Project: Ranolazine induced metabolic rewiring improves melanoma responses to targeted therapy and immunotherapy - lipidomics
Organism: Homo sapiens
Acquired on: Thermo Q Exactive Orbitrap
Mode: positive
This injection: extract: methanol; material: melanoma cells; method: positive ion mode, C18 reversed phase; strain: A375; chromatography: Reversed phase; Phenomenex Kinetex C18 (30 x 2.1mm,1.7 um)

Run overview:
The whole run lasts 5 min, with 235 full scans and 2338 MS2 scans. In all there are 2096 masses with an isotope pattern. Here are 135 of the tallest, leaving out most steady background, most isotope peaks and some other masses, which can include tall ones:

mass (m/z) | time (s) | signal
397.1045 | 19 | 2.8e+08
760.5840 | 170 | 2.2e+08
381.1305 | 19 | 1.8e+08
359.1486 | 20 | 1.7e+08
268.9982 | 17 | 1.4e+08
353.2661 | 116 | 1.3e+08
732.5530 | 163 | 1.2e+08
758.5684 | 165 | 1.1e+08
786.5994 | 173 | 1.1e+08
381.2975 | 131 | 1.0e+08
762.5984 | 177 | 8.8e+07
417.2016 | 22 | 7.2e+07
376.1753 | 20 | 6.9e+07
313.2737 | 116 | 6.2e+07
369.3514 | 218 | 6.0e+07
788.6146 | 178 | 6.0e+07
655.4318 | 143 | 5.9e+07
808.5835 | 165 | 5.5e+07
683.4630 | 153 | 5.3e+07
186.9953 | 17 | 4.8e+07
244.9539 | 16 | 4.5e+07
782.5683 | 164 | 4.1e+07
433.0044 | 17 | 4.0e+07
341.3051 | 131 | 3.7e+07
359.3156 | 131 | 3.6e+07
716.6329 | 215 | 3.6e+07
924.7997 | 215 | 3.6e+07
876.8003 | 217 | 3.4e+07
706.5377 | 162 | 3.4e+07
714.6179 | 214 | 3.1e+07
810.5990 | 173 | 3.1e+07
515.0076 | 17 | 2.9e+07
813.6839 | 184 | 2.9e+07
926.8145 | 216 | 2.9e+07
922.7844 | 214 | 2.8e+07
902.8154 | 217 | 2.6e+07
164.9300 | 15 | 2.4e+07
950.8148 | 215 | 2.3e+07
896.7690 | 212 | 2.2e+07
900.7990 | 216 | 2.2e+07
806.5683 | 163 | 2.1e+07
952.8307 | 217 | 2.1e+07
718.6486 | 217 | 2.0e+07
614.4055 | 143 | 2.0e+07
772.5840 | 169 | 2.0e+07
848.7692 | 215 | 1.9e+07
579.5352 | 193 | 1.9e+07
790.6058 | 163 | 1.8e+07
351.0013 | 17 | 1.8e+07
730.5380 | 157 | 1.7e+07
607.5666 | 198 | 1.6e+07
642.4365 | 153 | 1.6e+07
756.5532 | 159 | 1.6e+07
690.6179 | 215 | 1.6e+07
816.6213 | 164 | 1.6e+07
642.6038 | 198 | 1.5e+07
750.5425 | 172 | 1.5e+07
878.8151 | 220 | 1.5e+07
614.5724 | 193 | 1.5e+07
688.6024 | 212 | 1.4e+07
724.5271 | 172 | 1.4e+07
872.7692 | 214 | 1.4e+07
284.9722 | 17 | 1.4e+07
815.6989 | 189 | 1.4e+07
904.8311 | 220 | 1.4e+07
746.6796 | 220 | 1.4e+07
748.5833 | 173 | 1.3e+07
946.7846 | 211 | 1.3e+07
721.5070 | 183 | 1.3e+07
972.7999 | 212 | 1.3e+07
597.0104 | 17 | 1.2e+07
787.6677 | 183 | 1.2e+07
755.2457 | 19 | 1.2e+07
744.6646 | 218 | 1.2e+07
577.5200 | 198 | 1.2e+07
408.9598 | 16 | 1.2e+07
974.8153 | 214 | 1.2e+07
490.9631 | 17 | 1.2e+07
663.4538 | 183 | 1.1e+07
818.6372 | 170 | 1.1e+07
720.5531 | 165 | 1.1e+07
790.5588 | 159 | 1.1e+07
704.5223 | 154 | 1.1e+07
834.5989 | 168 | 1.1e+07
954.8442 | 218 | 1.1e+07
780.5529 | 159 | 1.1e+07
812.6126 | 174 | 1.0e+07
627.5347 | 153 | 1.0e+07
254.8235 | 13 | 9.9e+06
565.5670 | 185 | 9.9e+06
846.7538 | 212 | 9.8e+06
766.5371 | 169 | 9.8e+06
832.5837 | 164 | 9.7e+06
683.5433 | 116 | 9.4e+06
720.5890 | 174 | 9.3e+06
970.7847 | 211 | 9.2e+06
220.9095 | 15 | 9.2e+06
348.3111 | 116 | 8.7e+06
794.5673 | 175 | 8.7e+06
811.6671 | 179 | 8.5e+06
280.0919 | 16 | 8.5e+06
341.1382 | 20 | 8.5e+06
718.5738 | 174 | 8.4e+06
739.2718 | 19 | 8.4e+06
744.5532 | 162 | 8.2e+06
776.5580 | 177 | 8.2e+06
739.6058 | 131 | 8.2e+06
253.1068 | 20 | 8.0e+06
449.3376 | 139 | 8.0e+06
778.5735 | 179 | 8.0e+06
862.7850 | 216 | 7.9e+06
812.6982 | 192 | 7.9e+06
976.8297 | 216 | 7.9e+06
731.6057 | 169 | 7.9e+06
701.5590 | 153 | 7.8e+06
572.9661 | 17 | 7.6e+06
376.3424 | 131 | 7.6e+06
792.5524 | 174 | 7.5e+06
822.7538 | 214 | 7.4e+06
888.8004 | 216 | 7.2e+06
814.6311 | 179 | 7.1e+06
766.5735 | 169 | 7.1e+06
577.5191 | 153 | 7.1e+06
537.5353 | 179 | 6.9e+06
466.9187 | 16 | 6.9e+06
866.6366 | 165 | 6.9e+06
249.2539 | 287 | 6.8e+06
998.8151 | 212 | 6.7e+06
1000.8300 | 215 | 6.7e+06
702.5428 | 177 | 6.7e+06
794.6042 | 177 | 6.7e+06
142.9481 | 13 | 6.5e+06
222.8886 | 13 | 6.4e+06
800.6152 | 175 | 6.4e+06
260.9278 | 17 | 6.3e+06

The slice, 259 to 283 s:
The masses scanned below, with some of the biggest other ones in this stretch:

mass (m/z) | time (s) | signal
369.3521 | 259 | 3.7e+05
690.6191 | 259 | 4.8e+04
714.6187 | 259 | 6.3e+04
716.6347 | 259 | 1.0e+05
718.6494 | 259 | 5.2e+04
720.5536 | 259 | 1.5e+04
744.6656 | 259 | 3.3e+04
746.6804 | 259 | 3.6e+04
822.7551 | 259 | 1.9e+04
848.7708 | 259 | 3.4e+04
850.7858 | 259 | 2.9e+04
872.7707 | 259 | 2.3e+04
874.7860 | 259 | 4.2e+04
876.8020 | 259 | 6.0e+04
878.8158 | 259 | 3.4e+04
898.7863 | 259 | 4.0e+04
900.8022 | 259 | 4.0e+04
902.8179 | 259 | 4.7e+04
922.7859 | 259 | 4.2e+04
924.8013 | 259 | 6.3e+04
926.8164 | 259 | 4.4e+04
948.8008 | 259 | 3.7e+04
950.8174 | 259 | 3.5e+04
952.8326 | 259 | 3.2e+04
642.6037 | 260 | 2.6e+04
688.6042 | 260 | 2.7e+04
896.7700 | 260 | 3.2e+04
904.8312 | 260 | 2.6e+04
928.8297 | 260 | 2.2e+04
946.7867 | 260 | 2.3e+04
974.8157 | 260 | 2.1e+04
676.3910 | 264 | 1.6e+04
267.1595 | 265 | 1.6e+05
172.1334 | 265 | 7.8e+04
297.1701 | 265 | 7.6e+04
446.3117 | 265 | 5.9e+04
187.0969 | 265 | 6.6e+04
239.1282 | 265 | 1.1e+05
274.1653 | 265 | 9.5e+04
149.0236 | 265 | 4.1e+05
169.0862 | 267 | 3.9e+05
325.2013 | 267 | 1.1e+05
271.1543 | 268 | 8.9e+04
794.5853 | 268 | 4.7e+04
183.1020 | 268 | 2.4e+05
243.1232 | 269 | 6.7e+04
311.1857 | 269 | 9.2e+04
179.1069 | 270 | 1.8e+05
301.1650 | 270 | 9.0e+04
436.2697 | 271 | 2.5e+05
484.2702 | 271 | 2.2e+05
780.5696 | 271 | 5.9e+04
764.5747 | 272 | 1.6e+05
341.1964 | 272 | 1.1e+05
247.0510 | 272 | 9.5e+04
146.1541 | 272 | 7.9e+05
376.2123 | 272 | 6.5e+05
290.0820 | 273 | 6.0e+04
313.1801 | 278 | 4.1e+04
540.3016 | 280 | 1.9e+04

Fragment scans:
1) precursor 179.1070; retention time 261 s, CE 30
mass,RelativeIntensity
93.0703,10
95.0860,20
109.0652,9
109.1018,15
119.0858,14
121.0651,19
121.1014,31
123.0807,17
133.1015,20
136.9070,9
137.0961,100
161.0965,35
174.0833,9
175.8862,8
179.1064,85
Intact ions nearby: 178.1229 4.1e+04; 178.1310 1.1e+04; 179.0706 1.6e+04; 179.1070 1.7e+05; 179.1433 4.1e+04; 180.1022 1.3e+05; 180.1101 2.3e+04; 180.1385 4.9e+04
Likely formula C11H14O2 ([M+H]+, ion C11H15O2+). Class: Organooxygen compounds.
Chance of each structure for C11H14O2 [M+H]+:
16% 3-acetyl-2,4,4-trimethylcyclohexa-2,5-dien-1-one, CC(=O)C1=C(C)C(=O)C=CC1(C)C
10% 2,6-dimethyl-6-(2-oxopropyl)cyclohexa-2,4-dien-1-one, CC(=O)CC1(C)C=CC=C(C)C1=O
7% 5-acetyl-4,6,6-trimethylcyclohexa-2,4-dien-1-one, CC(=O)C1=C(C)C=CC(=O)C1(C)C
67% something else
Peaks:
m/z 93.0703 C7H9+ (C4H6O2 lost)
m/z 95.0860 C7H11+ (C4H4O2 lost)
m/z 109.0652 C7H9O+ (C4H6O lost)
m/z 109.1018 C8H13+ (C3H2O2 lost)
m/z 119.0858 C9H11+ (C2H4O2 lost)
m/z 121.0651 C8H9O+ (C3H6O lost)
m/z 121.1014 C9H13+ (C2H2O2 lost)
m/z 123.0807 C8H11O+ (C3H4O lost)
m/z 133.1015 C10H13+ (CH2O2 lost)
m/z 137.0961 C9H13O+ (C2H2O lost)
m/z 161.0965 C11H13O+ (H2O lost)
m/z 179.1064 C11H15O2+ precursor

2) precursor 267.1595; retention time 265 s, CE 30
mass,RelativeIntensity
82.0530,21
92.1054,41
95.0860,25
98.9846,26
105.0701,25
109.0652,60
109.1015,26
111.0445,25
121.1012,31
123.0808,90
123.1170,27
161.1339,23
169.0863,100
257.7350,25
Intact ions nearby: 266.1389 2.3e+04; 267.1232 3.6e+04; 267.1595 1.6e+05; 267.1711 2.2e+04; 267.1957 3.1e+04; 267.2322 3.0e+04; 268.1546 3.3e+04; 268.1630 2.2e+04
Composition C15H23O4+; not identified further.
Peaks:
m/z 95.0860 C7H11+
m/z 105.0701 C8H9+
m/z 109.0652 C7H9O+
m/z 109.1015 C8H13+
m/z 111.0445 C6H7O2+
m/z 121.1012 C9H13+
m/z 123.0808 C8H11O+
m/z 123.1170 C9H15+
m/z 161.1339 C12H17+
m/z 169.0863 C9H13O3+ (C6H10O lost)

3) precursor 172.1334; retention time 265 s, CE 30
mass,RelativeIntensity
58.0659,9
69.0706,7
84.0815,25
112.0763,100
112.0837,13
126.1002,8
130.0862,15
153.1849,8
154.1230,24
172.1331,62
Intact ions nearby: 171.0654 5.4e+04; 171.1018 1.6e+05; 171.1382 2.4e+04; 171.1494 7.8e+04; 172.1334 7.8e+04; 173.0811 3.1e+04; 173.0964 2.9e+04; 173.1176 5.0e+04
Likely formula C9H17NO2 ([M+H]+, ion C9H18NO2+).
Peaks:
m/z 58.0659 C3H8N+
m/z 69.0706 C5H9+
m/z 84.0815 C5H10N+ (C4H8O2 lost)
m/z 112.0763 C6H10NO+ (C3H8O lost)
m/z 130.0862 C6H12NO2+ (C3H6 lost)
m/z 154.1230 C9H16NO+ (H2O lost)
m/z 172.1331 C9H18NO2+ precursor

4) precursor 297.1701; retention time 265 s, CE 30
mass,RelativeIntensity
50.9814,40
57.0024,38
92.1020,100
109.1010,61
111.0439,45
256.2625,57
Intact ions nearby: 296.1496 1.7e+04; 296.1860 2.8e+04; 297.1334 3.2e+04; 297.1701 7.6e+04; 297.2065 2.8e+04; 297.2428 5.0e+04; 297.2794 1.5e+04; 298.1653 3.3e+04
Best ion formula, uncertain: C16H25O5+. Another ion of the same compound would help confirm this. Much of the strong signal is not assigned to this ion. The spectrum may be mixed.

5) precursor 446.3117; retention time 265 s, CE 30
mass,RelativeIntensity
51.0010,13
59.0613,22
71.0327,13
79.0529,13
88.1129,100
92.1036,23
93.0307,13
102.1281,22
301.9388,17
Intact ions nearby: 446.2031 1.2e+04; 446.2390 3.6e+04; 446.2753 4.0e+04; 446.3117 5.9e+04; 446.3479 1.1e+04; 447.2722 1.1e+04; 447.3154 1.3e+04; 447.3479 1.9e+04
Fragments with one fitting formula: 102.1281 C6H16N+, 88.1129 C5H14N+, 59.0613 C2H7N2+. No confident formula. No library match. The spectrum may be mixed.

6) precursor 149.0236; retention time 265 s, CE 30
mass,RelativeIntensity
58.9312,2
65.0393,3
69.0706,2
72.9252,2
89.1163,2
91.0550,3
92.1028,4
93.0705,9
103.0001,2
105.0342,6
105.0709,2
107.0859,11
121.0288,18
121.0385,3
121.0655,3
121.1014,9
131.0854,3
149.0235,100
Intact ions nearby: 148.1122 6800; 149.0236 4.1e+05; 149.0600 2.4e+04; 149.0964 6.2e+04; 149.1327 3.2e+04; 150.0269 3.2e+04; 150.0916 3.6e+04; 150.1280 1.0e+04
Composition C8H5O3+; not identified further. May be an in-source fragment.

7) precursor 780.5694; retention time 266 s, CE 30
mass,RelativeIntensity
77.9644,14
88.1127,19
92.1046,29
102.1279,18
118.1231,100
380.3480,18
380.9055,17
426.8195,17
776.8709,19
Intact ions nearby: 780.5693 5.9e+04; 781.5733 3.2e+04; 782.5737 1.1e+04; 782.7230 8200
Fragments with one fitting formula: 118.1231 C6H16NO+, 102.1279 C6H16N+, 88.1127 C5H14N+. No confident formula. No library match.

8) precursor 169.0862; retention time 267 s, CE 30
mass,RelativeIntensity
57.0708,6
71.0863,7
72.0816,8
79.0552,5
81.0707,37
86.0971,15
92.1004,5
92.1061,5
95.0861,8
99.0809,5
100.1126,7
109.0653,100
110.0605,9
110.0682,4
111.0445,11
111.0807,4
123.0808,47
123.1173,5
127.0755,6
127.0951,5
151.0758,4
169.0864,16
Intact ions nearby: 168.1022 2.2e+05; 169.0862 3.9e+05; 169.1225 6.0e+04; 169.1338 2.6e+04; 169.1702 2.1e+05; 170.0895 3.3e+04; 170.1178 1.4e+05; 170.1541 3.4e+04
Neutral losses: CH2O2 to 123.0808, C2H4O2 to 109.0653. Fragments with one fitting formula: 111.0445 C6H7O2+, 110.0605 C6H8NO+, 109.0653 C7H9O+, 95.0861 C7H11+, 81.0707 C6H9+, 79.0552 C6H7+, 71.0863 C5H11+, 57.0708 C4H9+. No confident formula. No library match. The spectrum may be mixed.

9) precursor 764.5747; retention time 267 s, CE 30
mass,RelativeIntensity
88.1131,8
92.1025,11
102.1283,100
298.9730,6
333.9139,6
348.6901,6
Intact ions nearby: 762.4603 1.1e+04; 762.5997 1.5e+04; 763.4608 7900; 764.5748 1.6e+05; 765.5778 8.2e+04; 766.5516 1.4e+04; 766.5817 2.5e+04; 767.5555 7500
Fragments with one fitting formula: 102.1283 C6H16N+, 88.1131 C5H14N+. No confident formula. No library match.

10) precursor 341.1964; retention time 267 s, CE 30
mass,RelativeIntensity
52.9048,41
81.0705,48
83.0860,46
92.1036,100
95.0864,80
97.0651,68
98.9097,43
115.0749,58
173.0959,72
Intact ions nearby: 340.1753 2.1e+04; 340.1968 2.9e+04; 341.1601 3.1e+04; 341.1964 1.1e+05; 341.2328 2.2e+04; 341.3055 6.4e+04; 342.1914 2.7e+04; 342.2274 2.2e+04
Best ion formula, uncertain: C18H29O6+. The call may need more than this one scan. The spectrum may be mixed.

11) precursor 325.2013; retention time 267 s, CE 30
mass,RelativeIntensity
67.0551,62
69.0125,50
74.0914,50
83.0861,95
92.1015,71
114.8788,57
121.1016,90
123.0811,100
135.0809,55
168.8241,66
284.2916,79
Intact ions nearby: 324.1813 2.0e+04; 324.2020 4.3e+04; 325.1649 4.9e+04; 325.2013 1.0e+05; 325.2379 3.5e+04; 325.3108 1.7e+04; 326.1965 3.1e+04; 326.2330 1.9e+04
Best ion formula, uncertain: C18H29O5+. This scan alone may not settle the call. The spectrum may be mixed.
Peaks:
m/z 67.0551 C5H7+
m/z 83.0861 C6H11+
m/z 121.1016 C9H13+
m/z 123.0811 C8H11O+
m/z 135.0809 C9H11O+

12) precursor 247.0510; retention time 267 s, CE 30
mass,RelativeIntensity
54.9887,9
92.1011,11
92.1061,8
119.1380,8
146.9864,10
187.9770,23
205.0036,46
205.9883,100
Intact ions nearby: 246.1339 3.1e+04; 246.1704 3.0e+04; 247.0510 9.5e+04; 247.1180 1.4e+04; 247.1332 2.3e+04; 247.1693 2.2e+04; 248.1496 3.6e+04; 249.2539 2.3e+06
Likely inorganic or metal-containing ion. The spectrum may be mixed.

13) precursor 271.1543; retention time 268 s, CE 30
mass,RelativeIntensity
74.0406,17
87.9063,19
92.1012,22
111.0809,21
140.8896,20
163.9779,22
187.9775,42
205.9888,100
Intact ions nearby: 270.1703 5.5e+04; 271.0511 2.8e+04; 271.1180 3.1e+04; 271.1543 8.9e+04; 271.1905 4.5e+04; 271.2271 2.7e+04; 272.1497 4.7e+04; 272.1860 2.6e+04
Best ion formula, uncertain: C14H23O5+. Another ion of the same compound would help confirm this. Much of the strong signal is not assigned to this ion. The spectrum may be mixed.

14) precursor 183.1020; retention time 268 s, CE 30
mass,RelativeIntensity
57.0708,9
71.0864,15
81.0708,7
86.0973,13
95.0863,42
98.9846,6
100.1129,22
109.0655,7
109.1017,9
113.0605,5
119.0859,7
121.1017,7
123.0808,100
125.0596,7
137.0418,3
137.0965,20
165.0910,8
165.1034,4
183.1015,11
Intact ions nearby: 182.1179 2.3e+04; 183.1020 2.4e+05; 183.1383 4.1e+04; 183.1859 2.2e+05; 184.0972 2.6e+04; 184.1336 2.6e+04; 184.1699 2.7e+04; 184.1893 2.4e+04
Neutral losses: C2H4O2 to 123.0808. Fragments with one fitting formula: 121.1017 C9H13+, 119.0859 C9H11+, 113.0605 C6H9O2+, 109.1017 C8H13+, 109.0655 C7H9O+, 95.0863 C7H11+, 81.0708 C6H9+, 71.0864 C5H11+, 57.0708 C4H9+. No confident formula. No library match. The spectrum may be mixed.

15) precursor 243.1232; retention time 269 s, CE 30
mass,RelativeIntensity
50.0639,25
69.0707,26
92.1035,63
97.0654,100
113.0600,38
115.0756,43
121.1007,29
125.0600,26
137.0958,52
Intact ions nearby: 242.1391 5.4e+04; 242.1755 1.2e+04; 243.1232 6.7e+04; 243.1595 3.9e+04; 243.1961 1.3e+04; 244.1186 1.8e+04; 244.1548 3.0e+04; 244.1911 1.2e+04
Best ion formula, uncertain: C12H19O5+. Another ion of the same compound would help confirm this. The spectrum may be mixed.
Peaks:
m/z 69.0707 C5H9+
m/z 97.0654 C6H9O+
m/z 113.0600 C6H9O2+
m/z 115.0756 C6H11O2+
m/z 125.0600 C7H9O2+

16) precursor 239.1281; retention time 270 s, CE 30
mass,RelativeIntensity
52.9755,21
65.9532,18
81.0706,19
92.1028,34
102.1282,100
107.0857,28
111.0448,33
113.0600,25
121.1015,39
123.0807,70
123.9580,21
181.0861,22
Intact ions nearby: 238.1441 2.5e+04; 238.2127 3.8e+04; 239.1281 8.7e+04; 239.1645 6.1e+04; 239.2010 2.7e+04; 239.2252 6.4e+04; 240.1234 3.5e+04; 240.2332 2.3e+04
Composition C13H19O4+; not identified further. May be an in-source fragment. The spectrum may be mixed.
Peaks:
m/z 81.0706 C6H9+
m/z 107.0857 C8H11+
m/z 111.0448 C6H7O2+
m/z 113.0600 C6H9O2+
m/z 121.1015 C9H13+
m/z 123.0807 C8H11O+
m/z 181.0861 C10H13O3+ (C3H6O lost)

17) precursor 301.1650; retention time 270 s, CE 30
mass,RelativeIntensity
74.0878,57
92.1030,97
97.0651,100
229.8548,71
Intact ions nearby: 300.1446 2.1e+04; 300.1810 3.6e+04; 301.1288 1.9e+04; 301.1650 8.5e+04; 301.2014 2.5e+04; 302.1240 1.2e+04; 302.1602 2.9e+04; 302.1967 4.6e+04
Best ion formula, uncertain: C15H25O6+. Another ion of the same compound would help confirm this. Much of the strong signal is not assigned to this ion.

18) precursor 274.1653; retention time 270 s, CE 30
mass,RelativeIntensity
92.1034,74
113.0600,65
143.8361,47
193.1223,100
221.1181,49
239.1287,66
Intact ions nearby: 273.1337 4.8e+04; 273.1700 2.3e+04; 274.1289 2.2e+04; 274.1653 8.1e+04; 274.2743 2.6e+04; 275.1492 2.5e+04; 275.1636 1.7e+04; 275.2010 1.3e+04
Composition C13H24NO5+; not identified further. This scan alone may not settle the call.

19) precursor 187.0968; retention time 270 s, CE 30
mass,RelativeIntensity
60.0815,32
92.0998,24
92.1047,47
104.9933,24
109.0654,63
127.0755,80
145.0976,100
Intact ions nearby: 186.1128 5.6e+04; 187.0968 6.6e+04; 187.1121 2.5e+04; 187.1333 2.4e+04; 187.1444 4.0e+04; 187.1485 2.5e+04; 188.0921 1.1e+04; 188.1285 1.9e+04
Composition C9H15O4+; not identified further. Another ion of the same compound would help confirm this. Much of the strong signal is not assigned to this ion. The spectrum may be mixed.

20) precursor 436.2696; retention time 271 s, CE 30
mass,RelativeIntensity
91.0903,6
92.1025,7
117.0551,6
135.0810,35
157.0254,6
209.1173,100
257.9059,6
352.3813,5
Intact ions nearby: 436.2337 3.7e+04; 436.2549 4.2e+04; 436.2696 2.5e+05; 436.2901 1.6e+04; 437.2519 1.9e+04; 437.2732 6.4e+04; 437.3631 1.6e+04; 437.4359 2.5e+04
Best ion formula, uncertain: C24H38NO6+. Another ion of the same compound would help confirm this.

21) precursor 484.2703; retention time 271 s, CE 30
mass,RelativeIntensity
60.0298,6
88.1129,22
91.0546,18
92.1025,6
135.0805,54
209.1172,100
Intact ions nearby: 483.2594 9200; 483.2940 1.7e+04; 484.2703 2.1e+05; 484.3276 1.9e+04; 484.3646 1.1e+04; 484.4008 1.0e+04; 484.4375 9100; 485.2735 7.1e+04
Composition C28H38NO6+; not identified further.

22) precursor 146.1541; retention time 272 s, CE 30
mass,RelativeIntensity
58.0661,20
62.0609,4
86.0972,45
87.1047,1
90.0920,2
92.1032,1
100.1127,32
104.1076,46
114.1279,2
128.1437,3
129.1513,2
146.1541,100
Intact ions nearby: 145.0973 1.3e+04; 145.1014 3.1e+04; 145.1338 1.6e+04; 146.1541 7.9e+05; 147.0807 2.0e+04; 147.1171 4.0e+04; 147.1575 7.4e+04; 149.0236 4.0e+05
Likely formula C8H19NO ([M+H]+, ion C8H20NO+). Class: Organonitrogen compounds.
Chance of each structure for C8H19NO [M+H]+:
31% N-ethyl-N-propylpropan-1-amine oxide, CCC[N+]([O-])(CC)CCC
6% CCCC[N+](C)([O-])CCC (in silico)
63% something else
Peaks:
m/z 58.0661 C3H8N+ (C5H12O lost)
m/z 62.0609 C2H8NO+ (C6H12 lost)
m/z 86.0972 C5H12N+ (C3H8O lost)
m/z 90.0920 C4H12NO+ (C4H8 lost)
m/z 100.1127 C6H14N+ (C2H6O lost)
m/z 104.1076 C5H14NO+ (C3H6 lost)
m/z 128.1437 C8H18N+ (H2O lost)
m/z 146.1541 C8H20NO+ precursor

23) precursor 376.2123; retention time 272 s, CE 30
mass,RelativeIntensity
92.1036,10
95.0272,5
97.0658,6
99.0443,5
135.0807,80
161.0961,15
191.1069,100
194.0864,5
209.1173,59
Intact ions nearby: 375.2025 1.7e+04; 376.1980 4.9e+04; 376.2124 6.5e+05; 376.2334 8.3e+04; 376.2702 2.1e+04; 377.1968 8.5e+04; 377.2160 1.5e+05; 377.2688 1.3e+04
[M+NH4]+ of C21H26O5, probably Bisphenol A (2,3-dihydroxypropyl) glycidyl ether, CC(C)(c1ccc(OCC(O)CO)cc1)c1ccc(OCC2CO2)cc1. Class: Benzene and substituted derivatives.
Chance of each structure for C21H26O5 [M+NH4]+:
88% Bisphenol A (2,3-dihydroxypropyl) glycidyl ether, CC(C)(c1ccc(OCC(O)CO)cc1)c1ccc(OCC2CO2)cc1
12% something else
Peaks:
m/z 97.0658 C6H9O+
m/z 99.0443 C5H7O2+
m/z 135.0807 C9H11O+
m/z 161.0961 C11H13O+
m/z 191.1069 C12H15O2+

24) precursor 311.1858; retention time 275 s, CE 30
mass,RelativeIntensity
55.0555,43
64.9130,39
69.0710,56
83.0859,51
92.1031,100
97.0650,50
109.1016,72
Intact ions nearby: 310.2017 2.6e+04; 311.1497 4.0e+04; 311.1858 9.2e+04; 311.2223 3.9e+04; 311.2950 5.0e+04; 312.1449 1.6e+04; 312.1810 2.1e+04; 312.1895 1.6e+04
Best ion formula, uncertain: C17H27O5+. This scan alone may not settle the call. The spectrum may be mixed.
Peaks:
m/z 55.0555 C4H7+
m/z 69.0710 C5H9+
m/z 83.0859 C6H11+
m/z 97.0650 C6H9O+
m/z 109.1016 C8H13+

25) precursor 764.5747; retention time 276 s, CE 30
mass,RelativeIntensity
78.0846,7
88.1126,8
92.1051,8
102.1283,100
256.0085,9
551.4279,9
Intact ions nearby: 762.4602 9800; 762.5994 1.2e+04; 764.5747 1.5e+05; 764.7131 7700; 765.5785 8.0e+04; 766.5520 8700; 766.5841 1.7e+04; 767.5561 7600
Fragments with one fitting formula: 102.1283 C6H16N+, 88.1126 C5H14N+. No confident formula. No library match.

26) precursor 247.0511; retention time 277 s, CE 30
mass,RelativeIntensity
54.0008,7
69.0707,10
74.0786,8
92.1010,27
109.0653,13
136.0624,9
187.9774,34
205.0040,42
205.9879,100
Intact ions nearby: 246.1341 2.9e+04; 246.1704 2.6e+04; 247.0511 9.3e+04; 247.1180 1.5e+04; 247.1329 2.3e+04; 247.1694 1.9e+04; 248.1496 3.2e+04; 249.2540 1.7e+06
Likely inorganic or metal-containing ion. The spectrum may be mixed.

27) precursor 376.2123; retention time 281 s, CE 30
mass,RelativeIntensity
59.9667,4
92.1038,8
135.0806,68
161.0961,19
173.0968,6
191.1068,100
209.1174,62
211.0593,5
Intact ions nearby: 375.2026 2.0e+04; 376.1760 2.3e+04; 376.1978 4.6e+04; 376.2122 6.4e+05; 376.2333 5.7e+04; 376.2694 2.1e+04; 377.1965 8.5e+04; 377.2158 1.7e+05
Composition C21H30NO5+; not identified further. Another ion of the same compound would help confirm this.
Peaks:
m/z 135.0806 C9H11O+
m/z 161.0961 C11H13O+
m/z 173.0968 C12H13O+
m/z 191.1068 C12H15O2+

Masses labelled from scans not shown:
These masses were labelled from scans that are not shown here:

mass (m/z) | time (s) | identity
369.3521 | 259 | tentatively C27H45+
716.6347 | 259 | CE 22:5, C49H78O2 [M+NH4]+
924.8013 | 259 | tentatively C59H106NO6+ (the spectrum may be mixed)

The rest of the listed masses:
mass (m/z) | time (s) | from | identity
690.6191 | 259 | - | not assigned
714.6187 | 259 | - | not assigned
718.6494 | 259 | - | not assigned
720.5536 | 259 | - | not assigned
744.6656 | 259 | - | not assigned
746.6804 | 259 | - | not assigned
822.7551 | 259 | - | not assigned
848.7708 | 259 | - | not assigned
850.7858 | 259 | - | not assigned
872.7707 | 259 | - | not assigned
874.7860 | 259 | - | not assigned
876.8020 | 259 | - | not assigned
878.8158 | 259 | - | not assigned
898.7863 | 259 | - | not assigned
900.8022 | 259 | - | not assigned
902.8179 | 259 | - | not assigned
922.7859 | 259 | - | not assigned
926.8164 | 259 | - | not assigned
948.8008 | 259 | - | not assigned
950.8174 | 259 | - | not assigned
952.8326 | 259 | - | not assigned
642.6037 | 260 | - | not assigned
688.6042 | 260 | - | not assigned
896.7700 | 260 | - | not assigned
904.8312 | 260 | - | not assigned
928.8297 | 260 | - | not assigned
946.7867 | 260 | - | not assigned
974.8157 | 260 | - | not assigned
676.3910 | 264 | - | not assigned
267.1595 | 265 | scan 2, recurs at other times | C15H23O4+ (perhaps background, or a peak's tail)
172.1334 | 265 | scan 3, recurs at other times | probably C9H17NO2 [M+H]+ (perhaps background, or a peak's tail)
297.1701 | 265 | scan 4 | tentatively C16H25O5+ (the spectrum may be mixed)
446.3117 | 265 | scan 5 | not assigned
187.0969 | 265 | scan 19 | probably C9H15O4+ (the spectrum may be mixed)
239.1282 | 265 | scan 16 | probably C13H19O4+ (the spectrum may be mixed)
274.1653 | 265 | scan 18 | probably C13H24NO5+
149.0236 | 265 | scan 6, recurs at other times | probably C8H5O3+ (perhaps background, or a peak's tail)
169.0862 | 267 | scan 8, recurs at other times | not assigned (perhaps background, or a peak's tail)
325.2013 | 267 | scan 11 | tentatively C18H29O5+ (the spectrum may be mixed)
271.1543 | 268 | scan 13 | tentatively C14H23O5+ (the spectrum may be mixed)
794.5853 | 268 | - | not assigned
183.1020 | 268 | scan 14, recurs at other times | not assigned (perhaps background, or a peak's tail)
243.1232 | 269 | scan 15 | tentatively C12H19O5+ (the spectrum may be mixed)
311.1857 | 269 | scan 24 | tentatively C17H27O5+ (the spectrum may be mixed)
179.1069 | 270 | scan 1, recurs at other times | probably C11H14O2 [M+H]+ (perhaps background, or a peak's tail)
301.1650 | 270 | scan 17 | tentatively C15H25O6+ (the spectrum may be mixed)
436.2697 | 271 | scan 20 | tentatively C24H38NO6+
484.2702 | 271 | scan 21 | probably C28H38NO6+
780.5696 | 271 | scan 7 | not assigned
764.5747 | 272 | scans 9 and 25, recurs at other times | not assigned (perhaps background, or a peak's tail)
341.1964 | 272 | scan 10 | tentatively C18H29O6+ (the spectrum may be mixed)
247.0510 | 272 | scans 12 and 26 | probably an inorganic or metal-containing ion
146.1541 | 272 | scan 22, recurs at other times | probably C8H19NO [M+H]+ (perhaps background, or a peak's tail)
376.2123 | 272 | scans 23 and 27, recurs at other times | likely Bisphenol A (2,3-dihydroxypropyl) glycidyl ether, C21H26O5 [M+NH4]+, usually a lab contaminant (perhaps background, or a peak's tail)
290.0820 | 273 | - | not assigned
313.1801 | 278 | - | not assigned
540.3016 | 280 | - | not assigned